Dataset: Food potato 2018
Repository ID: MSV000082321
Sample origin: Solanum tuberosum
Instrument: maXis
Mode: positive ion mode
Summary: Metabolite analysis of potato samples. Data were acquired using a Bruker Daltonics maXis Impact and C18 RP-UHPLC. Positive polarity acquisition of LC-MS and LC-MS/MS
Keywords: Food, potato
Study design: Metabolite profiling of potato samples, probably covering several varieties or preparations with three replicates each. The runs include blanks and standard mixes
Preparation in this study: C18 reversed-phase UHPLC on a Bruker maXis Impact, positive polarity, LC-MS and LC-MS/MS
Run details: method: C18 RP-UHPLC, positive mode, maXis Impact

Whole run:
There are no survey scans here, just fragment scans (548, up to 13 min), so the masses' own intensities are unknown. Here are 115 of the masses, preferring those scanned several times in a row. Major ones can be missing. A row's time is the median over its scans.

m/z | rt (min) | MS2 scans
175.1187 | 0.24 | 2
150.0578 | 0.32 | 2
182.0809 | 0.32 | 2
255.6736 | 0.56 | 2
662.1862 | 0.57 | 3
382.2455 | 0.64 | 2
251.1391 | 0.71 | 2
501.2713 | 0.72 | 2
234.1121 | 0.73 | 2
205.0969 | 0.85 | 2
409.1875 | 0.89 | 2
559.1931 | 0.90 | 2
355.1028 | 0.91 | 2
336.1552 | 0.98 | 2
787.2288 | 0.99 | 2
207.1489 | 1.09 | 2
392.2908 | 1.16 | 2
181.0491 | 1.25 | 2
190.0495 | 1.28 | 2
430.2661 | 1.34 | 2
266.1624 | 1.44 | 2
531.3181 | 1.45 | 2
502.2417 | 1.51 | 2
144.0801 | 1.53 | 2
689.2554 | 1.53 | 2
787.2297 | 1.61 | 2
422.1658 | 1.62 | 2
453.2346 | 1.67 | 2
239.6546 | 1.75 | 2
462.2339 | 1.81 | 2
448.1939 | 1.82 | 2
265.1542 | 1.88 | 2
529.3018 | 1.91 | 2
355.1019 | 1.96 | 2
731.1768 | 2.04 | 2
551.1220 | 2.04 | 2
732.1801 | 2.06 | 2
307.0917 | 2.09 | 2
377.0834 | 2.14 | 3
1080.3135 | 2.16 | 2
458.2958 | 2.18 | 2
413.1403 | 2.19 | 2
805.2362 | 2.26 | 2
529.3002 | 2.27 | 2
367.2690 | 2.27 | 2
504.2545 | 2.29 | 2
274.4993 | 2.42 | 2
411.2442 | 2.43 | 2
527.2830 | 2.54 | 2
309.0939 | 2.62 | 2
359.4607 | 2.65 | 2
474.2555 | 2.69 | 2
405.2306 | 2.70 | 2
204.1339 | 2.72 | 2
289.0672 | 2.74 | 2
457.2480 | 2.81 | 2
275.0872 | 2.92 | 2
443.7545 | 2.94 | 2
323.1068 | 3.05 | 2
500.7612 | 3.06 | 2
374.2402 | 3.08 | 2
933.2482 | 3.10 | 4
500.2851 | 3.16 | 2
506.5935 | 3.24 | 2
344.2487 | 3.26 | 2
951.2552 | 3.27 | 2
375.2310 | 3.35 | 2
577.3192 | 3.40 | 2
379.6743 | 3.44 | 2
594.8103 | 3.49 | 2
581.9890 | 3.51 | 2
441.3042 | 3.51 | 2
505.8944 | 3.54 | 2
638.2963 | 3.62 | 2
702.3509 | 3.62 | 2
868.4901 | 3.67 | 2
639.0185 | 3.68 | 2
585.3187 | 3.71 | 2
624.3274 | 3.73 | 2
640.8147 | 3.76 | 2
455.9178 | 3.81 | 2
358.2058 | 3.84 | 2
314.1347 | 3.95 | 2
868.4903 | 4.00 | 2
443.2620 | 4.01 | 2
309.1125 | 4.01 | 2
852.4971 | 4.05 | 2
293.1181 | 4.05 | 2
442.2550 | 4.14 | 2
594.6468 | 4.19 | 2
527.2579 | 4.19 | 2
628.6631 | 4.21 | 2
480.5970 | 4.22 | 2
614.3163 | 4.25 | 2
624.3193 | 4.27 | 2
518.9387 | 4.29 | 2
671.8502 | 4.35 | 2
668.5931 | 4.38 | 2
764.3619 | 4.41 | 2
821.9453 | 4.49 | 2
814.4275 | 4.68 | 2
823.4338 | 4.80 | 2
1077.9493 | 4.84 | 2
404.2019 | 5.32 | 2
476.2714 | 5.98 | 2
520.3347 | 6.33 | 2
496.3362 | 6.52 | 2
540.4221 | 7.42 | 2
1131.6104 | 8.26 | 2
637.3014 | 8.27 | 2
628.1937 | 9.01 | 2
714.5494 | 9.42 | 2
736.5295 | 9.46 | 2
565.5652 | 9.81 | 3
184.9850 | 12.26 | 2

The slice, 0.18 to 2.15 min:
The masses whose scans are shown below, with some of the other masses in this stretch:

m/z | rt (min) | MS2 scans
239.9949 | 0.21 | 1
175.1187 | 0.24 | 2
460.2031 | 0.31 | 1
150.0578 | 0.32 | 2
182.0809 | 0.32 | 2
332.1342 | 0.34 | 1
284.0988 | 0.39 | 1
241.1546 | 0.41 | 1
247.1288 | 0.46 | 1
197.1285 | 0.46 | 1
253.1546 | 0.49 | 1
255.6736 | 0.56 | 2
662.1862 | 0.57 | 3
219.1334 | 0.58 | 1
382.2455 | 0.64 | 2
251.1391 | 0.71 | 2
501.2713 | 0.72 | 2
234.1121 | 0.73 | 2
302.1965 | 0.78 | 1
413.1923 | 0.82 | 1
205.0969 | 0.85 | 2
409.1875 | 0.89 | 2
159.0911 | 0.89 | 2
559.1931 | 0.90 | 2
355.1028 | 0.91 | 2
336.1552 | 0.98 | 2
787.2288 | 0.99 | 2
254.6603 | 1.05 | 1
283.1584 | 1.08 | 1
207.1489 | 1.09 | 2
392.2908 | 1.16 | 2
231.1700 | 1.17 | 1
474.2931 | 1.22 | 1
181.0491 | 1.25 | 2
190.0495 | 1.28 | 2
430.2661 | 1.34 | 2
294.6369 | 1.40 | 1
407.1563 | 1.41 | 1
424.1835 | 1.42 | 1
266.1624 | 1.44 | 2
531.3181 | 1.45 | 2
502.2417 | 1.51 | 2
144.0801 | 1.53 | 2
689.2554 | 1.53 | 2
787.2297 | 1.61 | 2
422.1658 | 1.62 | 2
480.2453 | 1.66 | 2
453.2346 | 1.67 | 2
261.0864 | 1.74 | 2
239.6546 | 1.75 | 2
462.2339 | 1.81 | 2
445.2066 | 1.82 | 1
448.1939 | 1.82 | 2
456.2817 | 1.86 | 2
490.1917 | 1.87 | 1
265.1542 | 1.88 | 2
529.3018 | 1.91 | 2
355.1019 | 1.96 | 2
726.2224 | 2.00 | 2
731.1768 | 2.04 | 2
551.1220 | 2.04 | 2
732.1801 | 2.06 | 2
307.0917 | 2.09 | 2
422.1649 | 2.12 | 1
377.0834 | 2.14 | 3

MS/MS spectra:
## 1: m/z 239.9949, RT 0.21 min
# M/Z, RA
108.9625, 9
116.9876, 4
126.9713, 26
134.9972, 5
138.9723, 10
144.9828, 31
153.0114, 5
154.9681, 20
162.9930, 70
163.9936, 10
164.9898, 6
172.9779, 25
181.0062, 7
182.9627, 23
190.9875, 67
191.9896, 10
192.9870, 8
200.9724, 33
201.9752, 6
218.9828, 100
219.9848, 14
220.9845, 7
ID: Reads as inorganic or metal-containing ion.

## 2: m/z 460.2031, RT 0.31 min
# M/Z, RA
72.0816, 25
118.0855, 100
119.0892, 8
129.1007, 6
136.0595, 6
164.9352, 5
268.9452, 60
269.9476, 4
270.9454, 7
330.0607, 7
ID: Low-mass fragments fit 118.0855 C5H12NO2+, 72.0816 C4H10N+.

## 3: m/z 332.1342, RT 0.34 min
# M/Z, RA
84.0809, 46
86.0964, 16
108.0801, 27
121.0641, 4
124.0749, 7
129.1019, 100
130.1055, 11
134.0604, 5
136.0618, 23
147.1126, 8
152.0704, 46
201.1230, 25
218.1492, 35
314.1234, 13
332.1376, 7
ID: Composition C14H22NO8+; not identified further.
Annotated peaks: 84.0809 = C5H10N+ | 86.0964 = C5H12N+ | 108.0801 = C7H10N+ | 121.0641 = C8H9O+ | 124.0749 = C7H10NO+ | 134.0604 = C8H8NO+ | 152.0704 = C8H10NO2+ | 314.1234 = C14H20NO7+ (H2O lost)

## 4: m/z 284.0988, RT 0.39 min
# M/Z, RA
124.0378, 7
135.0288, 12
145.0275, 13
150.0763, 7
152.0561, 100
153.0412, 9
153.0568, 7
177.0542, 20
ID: Likely Guanosine, Nc1nc2c(ncn2C2OC(CO)C(O)C2O)c(=O)[nH]1 (C10H13N5O5, [M+H]+).
Possible structures for C10H13N5O5 [M+H]+ (probability): Guanosine, Nc1nc2c(ncn2C2OC(CO)C(O)C2O)c(=O)[nH]1: 70% | none of these: 30%
Annotated peaks: 124.0378 = C6H6NO2+ | 152.0561 = C5H6N5O+ protonated guanine

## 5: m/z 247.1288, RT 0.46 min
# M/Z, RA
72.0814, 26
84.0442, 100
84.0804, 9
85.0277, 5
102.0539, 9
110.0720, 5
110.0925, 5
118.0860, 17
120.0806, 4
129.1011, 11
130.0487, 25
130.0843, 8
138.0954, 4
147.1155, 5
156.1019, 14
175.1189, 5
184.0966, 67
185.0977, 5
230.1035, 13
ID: Tentatively gamma-glutamylvaline, CC(C)C(NC(=O)CCC(N)C(=O)O)C(=O)O (C10H18N2O5, [M+H]+).
Possible structures for C10H18N2O5 [M+H]+ (probability): gamma-glutamylvaline, CC(C)C(NC(=O)CCC(N)C(=O)O)C(=O)O: 54% | 2-amino-5-[[(1S)-1-carboxybutyl]amino]-5-oxopentanoic acid, CCCC(NC(=O)CCC(N)C(=O)O)C(=O)O: 4% | H-glu-val-oh, CC(C)C(NC(=O)C(N)CCC(=O)O)C(=O)O: 3% | none of these: 39%
Annotated peaks: 72.0814 = C4H10N+ | 84.0442 = C4H6NO+ | 84.0804 = C5H10N+ | 85.0277 = C4H5O2+ | 102.0539 = C4H8NO2+ | 118.0860 = C5H12NO2+ | 130.0487 = C5H8NO3+ | 130.0843 = C6H12NO2+ | 156.1019 = C8H14NO2+ (C2H5NO3 lost) | 184.0966 = C9H14NO3+ (CH5NO2 lost) | 230.1035 = C10H16NO5+ (NH3 lost)

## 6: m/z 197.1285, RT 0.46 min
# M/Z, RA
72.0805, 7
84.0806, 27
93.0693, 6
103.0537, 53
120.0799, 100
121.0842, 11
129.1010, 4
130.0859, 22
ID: Tentatively Methyl l-phenylalaninate, COC(=O)C(N)Cc1ccccc1 or a related isomer (C10H13NO2, [M+NH4]+).
Possible structures for C10H13NO2 [M+NH4]+ (probability): Methyl l-phenylalaninate, COC(=O)C(N)Cc1ccccc1: 43% | N-(2-hydroxy-2-phenylethyl)acetamide, CC(=O)NCC(O)c1ccccc1: 4% | none of these: 53%
Annotated peaks: 72.0805 = C4H10N+ | 84.0806 = C5H10N+ | 93.0693 = C7H9+ | 103.0537 = C8H7+ | 130.0859 = C6H12NO2+ (C4H5N lost)

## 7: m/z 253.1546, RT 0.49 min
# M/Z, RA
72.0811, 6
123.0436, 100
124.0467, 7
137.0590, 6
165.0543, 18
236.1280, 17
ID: Likely N-(4-aminobutyl)-3-(3,4-dihydroxyphenyl)propanimidic acid, NCCCCNC(=O)CCc1ccc(O)c(O)c1 (C13H20N2O3, [M+H]+).
Possible structures for C13H20N2O3 [M+H]+ (probability): N-(4-aminobutyl)-3-(3,4-dihydroxyphenyl)propanimidic acid, NCCCCNC(=O)CCc1ccc(O)c(O)c1: 73% | none of these: 27%
Annotated peaks: 72.0811 = C4H10N+ (piece *CCCCN) | 123.0436 = C7H7O2+ (piece *Cc1ccc(O)c(O)c1) | 137.0590 = C8H9O2+ (piece *CCc1ccc(O)c(O)c1) | 165.0543 = C9H9O3+ (piece *C(=O)CCc1ccc(O)c(O)c1) | 236.1280 = C13H18NO3+ (NH3 lost)

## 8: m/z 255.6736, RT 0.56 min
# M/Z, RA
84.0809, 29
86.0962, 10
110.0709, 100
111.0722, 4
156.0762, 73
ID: Unknown.

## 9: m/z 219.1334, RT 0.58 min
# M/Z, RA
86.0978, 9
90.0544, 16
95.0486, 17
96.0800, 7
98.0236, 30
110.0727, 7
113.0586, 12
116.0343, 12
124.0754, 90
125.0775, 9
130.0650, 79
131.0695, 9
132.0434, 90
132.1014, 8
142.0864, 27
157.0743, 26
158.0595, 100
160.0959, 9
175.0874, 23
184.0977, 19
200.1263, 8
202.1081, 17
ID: Best ion formula, uncertain: C9H19N2O4+.
Possible structures for C9H18N2O4 [M+H]+ (probability): Pantothenamide, CC(C)(CO)C(O)C(=O)NCCC(N)=O: 18% | CC(C)(CN)C(O)C(=O)NCCC(=O)O: 6% | none of these: 76%
Annotated peaks: 90.0544 = C3H8NO2+ | 95.0486 = C6H7O+ | 96.0800 = C6H10N+ | 98.0236 = C4H4NO2+ | 113.0586 = C6H9O2+ | 116.0343 = C4H6NO3+ | 124.0754 = C7H10NO+ | 130.0650 = C9H8N+ | 132.1014 = C6H14NO2+ (C3H5NO2 lost) | 142.0864 = C7H12NO2+ (C2H7NO2 lost) | 160.0959 = C7H14NO3+ (C2H5NO lost) | 184.0977 = C9H14NO3+ (H2O + NH3 lost) | 202.1081 = C9H16NO4+ (NH3 lost)

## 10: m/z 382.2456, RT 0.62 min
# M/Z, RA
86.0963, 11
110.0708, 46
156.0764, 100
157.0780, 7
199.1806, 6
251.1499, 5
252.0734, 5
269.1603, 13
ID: Tentatively CCC(C)C(NC(=O)C(N)CC(C)C)C(=O)NC(Cc1cnc[nH]1)C(=O)O or a related isomer (C18H31N5O4, [M+H]+).
Annotated peaks: 86.0963 = C5H12N+ | 110.0708 = C5H8N3+ | 156.0764 = C6H10N3O2+ | 199.1806 = C11H23N2O+ | 251.1499 = C12H19N4O2+ | 269.1603 = C12H21N4O3+

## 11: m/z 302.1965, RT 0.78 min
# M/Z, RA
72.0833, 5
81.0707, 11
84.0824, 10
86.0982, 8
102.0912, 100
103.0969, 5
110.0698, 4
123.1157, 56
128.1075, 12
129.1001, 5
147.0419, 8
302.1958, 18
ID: Tentatively CC1(C)CC(OC(=O)CCC(=O)O)CC(C)(C)N1CCO (C15H27NO5, [M+H]+).
Possible structures for C15H27NO5 [M+H]+ (probability): CC1(C)CC(OC(=O)CCC(=O)O)CC(C)(C)N1CCO: 64% | CC1(C)CC(O)CC(C)(C)N1CCOC(=O)CCC(=O)O: 5% | CCON1C(C)(C)CC(OC(=O)CCC(=O)O)CC1(C)C: 4% | CC(O)N1C(C)(C)CC(OC(=O)CCC(=O)O)CC1(C)C: 3% | none of these: 24%
Annotated peaks: 81.0707 = C6H9+ | 102.0912 = C5H12NO+ | 123.1157 = C9H15+ | 128.1075 = C7H14NO+ | 147.0419 = C9H7O2+ | 302.1958 = precursor

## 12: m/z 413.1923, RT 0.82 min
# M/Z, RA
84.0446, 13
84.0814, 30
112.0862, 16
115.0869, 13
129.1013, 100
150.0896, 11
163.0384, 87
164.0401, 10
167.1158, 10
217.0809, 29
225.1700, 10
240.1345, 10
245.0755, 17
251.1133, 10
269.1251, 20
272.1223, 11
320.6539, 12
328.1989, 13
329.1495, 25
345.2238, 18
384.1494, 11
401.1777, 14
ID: Ion C19H29N2O8+, likely [M+H]+ of C19H28N2O8; structure open. Class: Cinnamic acids and derivatives. A better scan would help confirm this.
Possible structures for C19H28N2O8 [M+H]+ (probability): O=C(C=Cc1ccc(O)c(O)c1)NCCCCNCC(=O)C(O)C(O)C(O)CO (in silico): 15% | none of these: 85%
Annotated peaks: 84.0446 = C4H6NO+ | 84.0814 = C5H10N+ | 115.0869 = C5H11N2O+ | 150.0896 = C9H12NO+ | 163.0384 = C9H7O3+ | 167.1158 = C9H15N2O+ | 217.0809 = C8H13N2O5+ | 245.0755 = C9H13N2O6+ | 251.1133 = C10H19O7+ | 329.1495 = C18H21N2O4+

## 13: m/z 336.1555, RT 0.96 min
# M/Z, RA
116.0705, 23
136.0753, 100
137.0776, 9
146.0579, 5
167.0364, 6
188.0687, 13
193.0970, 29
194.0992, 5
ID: Tentatively Gly-Tyr-Pro, NCC(=O)NC(Cc1ccc(O)cc1)C(=O)N1CCCC1C(=O)O or a related isomer (C16H21N3O5, [M+H]+). Class: Carboxylic acids and derivatives.
Possible structures for C16H21N3O5 [M+H]+ (probability): Gly-Tyr-Pro, NCC(=O)NC(Cc1ccc(O)cc1)C(=O)N1CCCC1C(=O)O: 43% | Tyr-Gly-Pro, NC(Cc1ccc(O)cc1)C(=O)NCC(=O)N1CCCC1C(=O)O: 5% | none of these: 52%
Annotated peaks: 116.0705 = C5H10NO2+ | 136.0753 = C8H10NO+ | 146.0579 = C9H8NO+ | 188.0687 = C11H10NO2+ | 193.0970 = C10H13N2O2+

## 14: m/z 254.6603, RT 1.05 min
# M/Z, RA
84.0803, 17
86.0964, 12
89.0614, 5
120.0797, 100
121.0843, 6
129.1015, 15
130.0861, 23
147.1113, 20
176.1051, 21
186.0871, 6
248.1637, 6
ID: Not annotated.

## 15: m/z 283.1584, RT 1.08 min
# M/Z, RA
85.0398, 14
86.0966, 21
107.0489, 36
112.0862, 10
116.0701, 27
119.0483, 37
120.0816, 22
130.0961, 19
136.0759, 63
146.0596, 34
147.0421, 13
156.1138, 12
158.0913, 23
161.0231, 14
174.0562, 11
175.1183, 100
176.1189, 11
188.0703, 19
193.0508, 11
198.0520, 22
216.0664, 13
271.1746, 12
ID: Low-mass fragments fit 116.0701 C5H10NO2+, 86.0966 C5H12N+, 85.0398 C3H5N2O+. Commonly read as 86.0966 (leucine or isoleucine immonium), though other structures fit.

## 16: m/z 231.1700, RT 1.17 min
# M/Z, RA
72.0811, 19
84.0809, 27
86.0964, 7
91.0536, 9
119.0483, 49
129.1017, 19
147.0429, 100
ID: Ion C11H23N2O3+, likely [M+H]+ of C11H22N2O3; structure open. Class: Carboxylic acids and derivatives. A better scan would help confirm this.
Possible structures for C11H22N2O3 [M+H]+ (probability): Valylleucine, CC(C)CC(NC(=O)C(N)C(C)C)C(=O)O: 10% | ValylIsoleucine, CCC(C)C(NC(=O)C(N)C(C)C)C(=O)O: 9% | none of these: 81%
Annotated peaks: 72.0811 = C4H10N+ | 84.0809 = C5H10N+ | 86.0964 = C5H12N+ | 91.0536 = C7H7+ | 119.0483 = C8H7O+

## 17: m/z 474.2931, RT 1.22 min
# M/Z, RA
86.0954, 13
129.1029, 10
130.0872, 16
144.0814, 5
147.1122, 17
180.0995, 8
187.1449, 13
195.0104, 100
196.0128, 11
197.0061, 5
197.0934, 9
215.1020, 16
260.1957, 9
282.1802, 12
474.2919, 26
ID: Ion C21H40N5O7+, likely [M+H]+ of C21H39N5O7; structure open. A better scan would help confirm this.
Possible structures for C21H39N5O7 [M+H]+ (probability): CC(=O)NC(C)C(=O)NC(C(=O)NC(CC(C)C)C(=O)NC(CCCCN)C(=O)O)C(C)O (in silico): 12% | none of these: 88%
Annotated peaks: 86.0954 = C5H12N+ | 130.0872 = C6H12NO2+ | 144.0814 = C10H10N+ | 147.1122 = C6H15N2O2+ | 187.1449 = C9H19N2O2+ | 197.0061 = C8H5O6+ | 215.1020 = C9H15N2O4+ | 260.1957 = C12H26N3O3+ | 282.1802 = C14H24N3O3+ | 474.2919 = precursor

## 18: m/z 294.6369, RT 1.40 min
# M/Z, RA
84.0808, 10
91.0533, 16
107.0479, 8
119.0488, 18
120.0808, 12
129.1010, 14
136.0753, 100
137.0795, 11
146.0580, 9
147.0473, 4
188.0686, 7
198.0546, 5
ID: Low-mass fragments fit 84.0808 C5H10N+.

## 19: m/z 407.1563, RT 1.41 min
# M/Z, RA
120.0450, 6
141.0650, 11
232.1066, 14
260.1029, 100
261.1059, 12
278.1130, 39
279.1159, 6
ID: Best ion formula, uncertain: C18H23N4O7+.
Annotated peaks: 120.0450 = C7H6NO+ | 141.0650 = C6H9N2O2+ | 232.1066 = C12H14N3O2+ | 260.1029 = C13H14N3O3+ | 278.1130 = C13H16N3O4+

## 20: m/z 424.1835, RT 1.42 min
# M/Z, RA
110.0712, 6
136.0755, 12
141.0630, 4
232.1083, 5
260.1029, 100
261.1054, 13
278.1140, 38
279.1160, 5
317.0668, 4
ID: Ranked ion formulas (unconfirmed): C16H31N3O8P+ 0.25.

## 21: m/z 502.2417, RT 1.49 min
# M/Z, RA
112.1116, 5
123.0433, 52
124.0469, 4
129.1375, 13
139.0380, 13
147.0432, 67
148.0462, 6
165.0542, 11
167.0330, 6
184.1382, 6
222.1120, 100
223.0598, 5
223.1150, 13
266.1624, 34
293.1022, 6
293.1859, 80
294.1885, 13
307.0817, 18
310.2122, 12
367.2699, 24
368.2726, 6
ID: Low-mass fragments fit 129.1375 C7H17N2+, 112.1116 C7H14N+.

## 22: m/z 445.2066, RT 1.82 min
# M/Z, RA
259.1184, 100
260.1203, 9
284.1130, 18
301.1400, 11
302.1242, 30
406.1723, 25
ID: Tentatively dihydrophaseic acid 4-O-glucoside, CC(C=CC1(O)C2(C)COC1(C)CC(OC1OC(CO)C(O)C(O)C1O)C2)=CC(=O)O or a related isomer (C21H32O10, [M+H]+). A better scan would help confirm this.
Possible structures for C21H32O10 [M+H]+ (probability): dihydrophaseic acid 4-O-glucoside, CC(C=CC1(O)C2(C)COC1(C)CC(OC1OC(CO)C(O)C(O)C1O)C2)=CC(=O)O: 22% | none of these: 78%
Annotated peaks: 259.1184 = C12H19O6+ | 301.1400 = C18H21O4+

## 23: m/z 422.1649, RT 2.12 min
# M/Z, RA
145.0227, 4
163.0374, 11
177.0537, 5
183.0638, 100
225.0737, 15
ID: Ion C17H28NO11+, likely [M+NH4]+ of C17H24O11; structure open. A better scan would help confirm this.
Annotated peaks: 163.0374 = C9H7O3+ | 177.0537 = C10H9O3+ | 183.0638 = C9H11O4+ | 225.0737 = C11H13O5+

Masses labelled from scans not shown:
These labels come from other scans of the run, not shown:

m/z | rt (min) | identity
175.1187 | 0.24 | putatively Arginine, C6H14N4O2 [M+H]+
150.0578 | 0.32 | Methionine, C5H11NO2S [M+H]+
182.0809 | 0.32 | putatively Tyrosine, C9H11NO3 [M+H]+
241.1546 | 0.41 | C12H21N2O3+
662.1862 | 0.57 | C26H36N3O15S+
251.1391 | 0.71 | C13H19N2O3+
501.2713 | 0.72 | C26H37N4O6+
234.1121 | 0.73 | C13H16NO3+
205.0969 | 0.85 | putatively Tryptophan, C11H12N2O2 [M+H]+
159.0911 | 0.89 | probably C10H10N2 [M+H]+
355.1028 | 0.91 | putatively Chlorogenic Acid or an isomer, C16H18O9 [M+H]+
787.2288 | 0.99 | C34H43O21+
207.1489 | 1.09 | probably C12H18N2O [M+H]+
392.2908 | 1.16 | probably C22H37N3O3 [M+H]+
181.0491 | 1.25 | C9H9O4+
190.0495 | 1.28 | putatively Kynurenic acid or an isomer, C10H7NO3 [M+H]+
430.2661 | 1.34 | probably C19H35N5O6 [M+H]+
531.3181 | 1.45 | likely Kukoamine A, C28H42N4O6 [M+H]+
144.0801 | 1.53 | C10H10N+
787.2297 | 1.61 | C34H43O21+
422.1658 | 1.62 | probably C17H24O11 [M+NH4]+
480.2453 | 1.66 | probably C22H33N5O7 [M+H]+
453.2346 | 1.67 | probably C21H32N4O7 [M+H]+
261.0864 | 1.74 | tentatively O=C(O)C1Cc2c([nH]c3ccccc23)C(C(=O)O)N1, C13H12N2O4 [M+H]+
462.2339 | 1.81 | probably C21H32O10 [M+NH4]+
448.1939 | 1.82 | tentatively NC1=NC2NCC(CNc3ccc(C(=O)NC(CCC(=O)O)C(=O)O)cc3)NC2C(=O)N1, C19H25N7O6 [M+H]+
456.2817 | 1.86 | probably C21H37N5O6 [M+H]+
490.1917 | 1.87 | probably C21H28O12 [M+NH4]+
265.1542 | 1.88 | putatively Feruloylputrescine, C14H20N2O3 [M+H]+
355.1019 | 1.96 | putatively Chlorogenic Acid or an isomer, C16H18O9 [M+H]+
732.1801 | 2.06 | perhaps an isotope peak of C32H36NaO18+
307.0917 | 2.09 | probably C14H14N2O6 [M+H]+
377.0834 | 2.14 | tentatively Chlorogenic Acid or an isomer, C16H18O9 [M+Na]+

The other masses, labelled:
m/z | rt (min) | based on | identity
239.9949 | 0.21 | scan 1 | probably an inorganic or metal-containing ion
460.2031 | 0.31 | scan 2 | no label
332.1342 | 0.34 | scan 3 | C14H22NO8+
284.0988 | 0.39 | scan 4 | likely Guanosine, C10H13N5O5 [M+H]+
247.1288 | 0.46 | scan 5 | tentatively gamma-glutamylvaline, C10H18N2O5 [M+H]+
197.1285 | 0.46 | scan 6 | tentatively Methyl l-phenylalaninate or an isomer, C10H13NO2 [M+NH4]+
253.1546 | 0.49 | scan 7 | likely N-(4-aminobutyl)-3-(3,4-dihydroxyphenyl)propanimidic acid, C13H20N2O3 [M+H]+
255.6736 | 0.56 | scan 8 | no label
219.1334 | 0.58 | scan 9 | tentatively C9H19N2O4+
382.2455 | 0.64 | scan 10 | tentatively CCC(C)C(NC(=O)C(N)CC(C)C)C(=O)NC(Cc1cnc[nH]1)C(=O)O or an isomer, C18H31N5O4 [M+H]+
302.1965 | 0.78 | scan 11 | tentatively CC1(C)CC(OC(=O)CCC(=O)O)CC(C)(C)N1CCO, C15H27NO5 [M+H]+, usually a lab contaminant
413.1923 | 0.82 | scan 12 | probably C19H28N2O8 [M+H]+
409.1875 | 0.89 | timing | probably [2M+H]+ of the molecule that gives 205.0969 (putatively Tryptophan)
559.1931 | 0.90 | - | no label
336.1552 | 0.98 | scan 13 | tentatively Gly-Tyr-Pro or an isomer, C16H21N3O5 [M+H]+
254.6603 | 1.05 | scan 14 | no label
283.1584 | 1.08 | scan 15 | no label
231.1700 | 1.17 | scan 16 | probably C11H22N2O3 [M+H]+
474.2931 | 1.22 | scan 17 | probably C21H39N5O7 [M+H]+
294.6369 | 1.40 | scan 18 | no label
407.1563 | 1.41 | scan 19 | tentatively C18H23N4O7+
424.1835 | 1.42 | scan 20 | no label
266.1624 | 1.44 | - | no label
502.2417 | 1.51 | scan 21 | no label
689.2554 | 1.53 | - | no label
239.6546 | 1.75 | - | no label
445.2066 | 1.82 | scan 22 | tentatively dihydrophaseic acid 4-O-glucoside or an isomer, C21H32O10 [M+H]+
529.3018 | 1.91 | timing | probably [2M+H]+ of the molecule that gives 265.1542 (putatively Feruloylputrescine)
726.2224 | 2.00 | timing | probably [2M+NH4]+ of the molecule that gives 355.1019 (putatively Chlorogenic Acid or an isomer)
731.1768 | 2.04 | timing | probably [2M+Na]+ of the molecule that gives 355.1019 (putatively Chlorogenic Acid or an isomer)
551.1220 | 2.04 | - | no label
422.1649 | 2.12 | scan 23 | probably C17H24O11 [M+NH4]+

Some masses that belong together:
- At 0.85 min, 2 masses probably come from one molecule, putatively Tryptophan (C11H12N2O2): 205.0969 [M+H]+ and 409.1875 [2M+H]+.
- At 1.88 min, 2 masses probably come from one molecule, putatively Feruloylputrescine (C14H20N2O3): 265.1542 [M+H]+ and 529.3018 [2M+H]+.
- At 1.96 min, 3 masses probably come from one molecule, putatively Chlorogenic Acid or an isomer (C16H18O9): 355.1019 [M+H]+, 731.1768 [2M+Na]+ and 726.2224 [2M+NH4]+.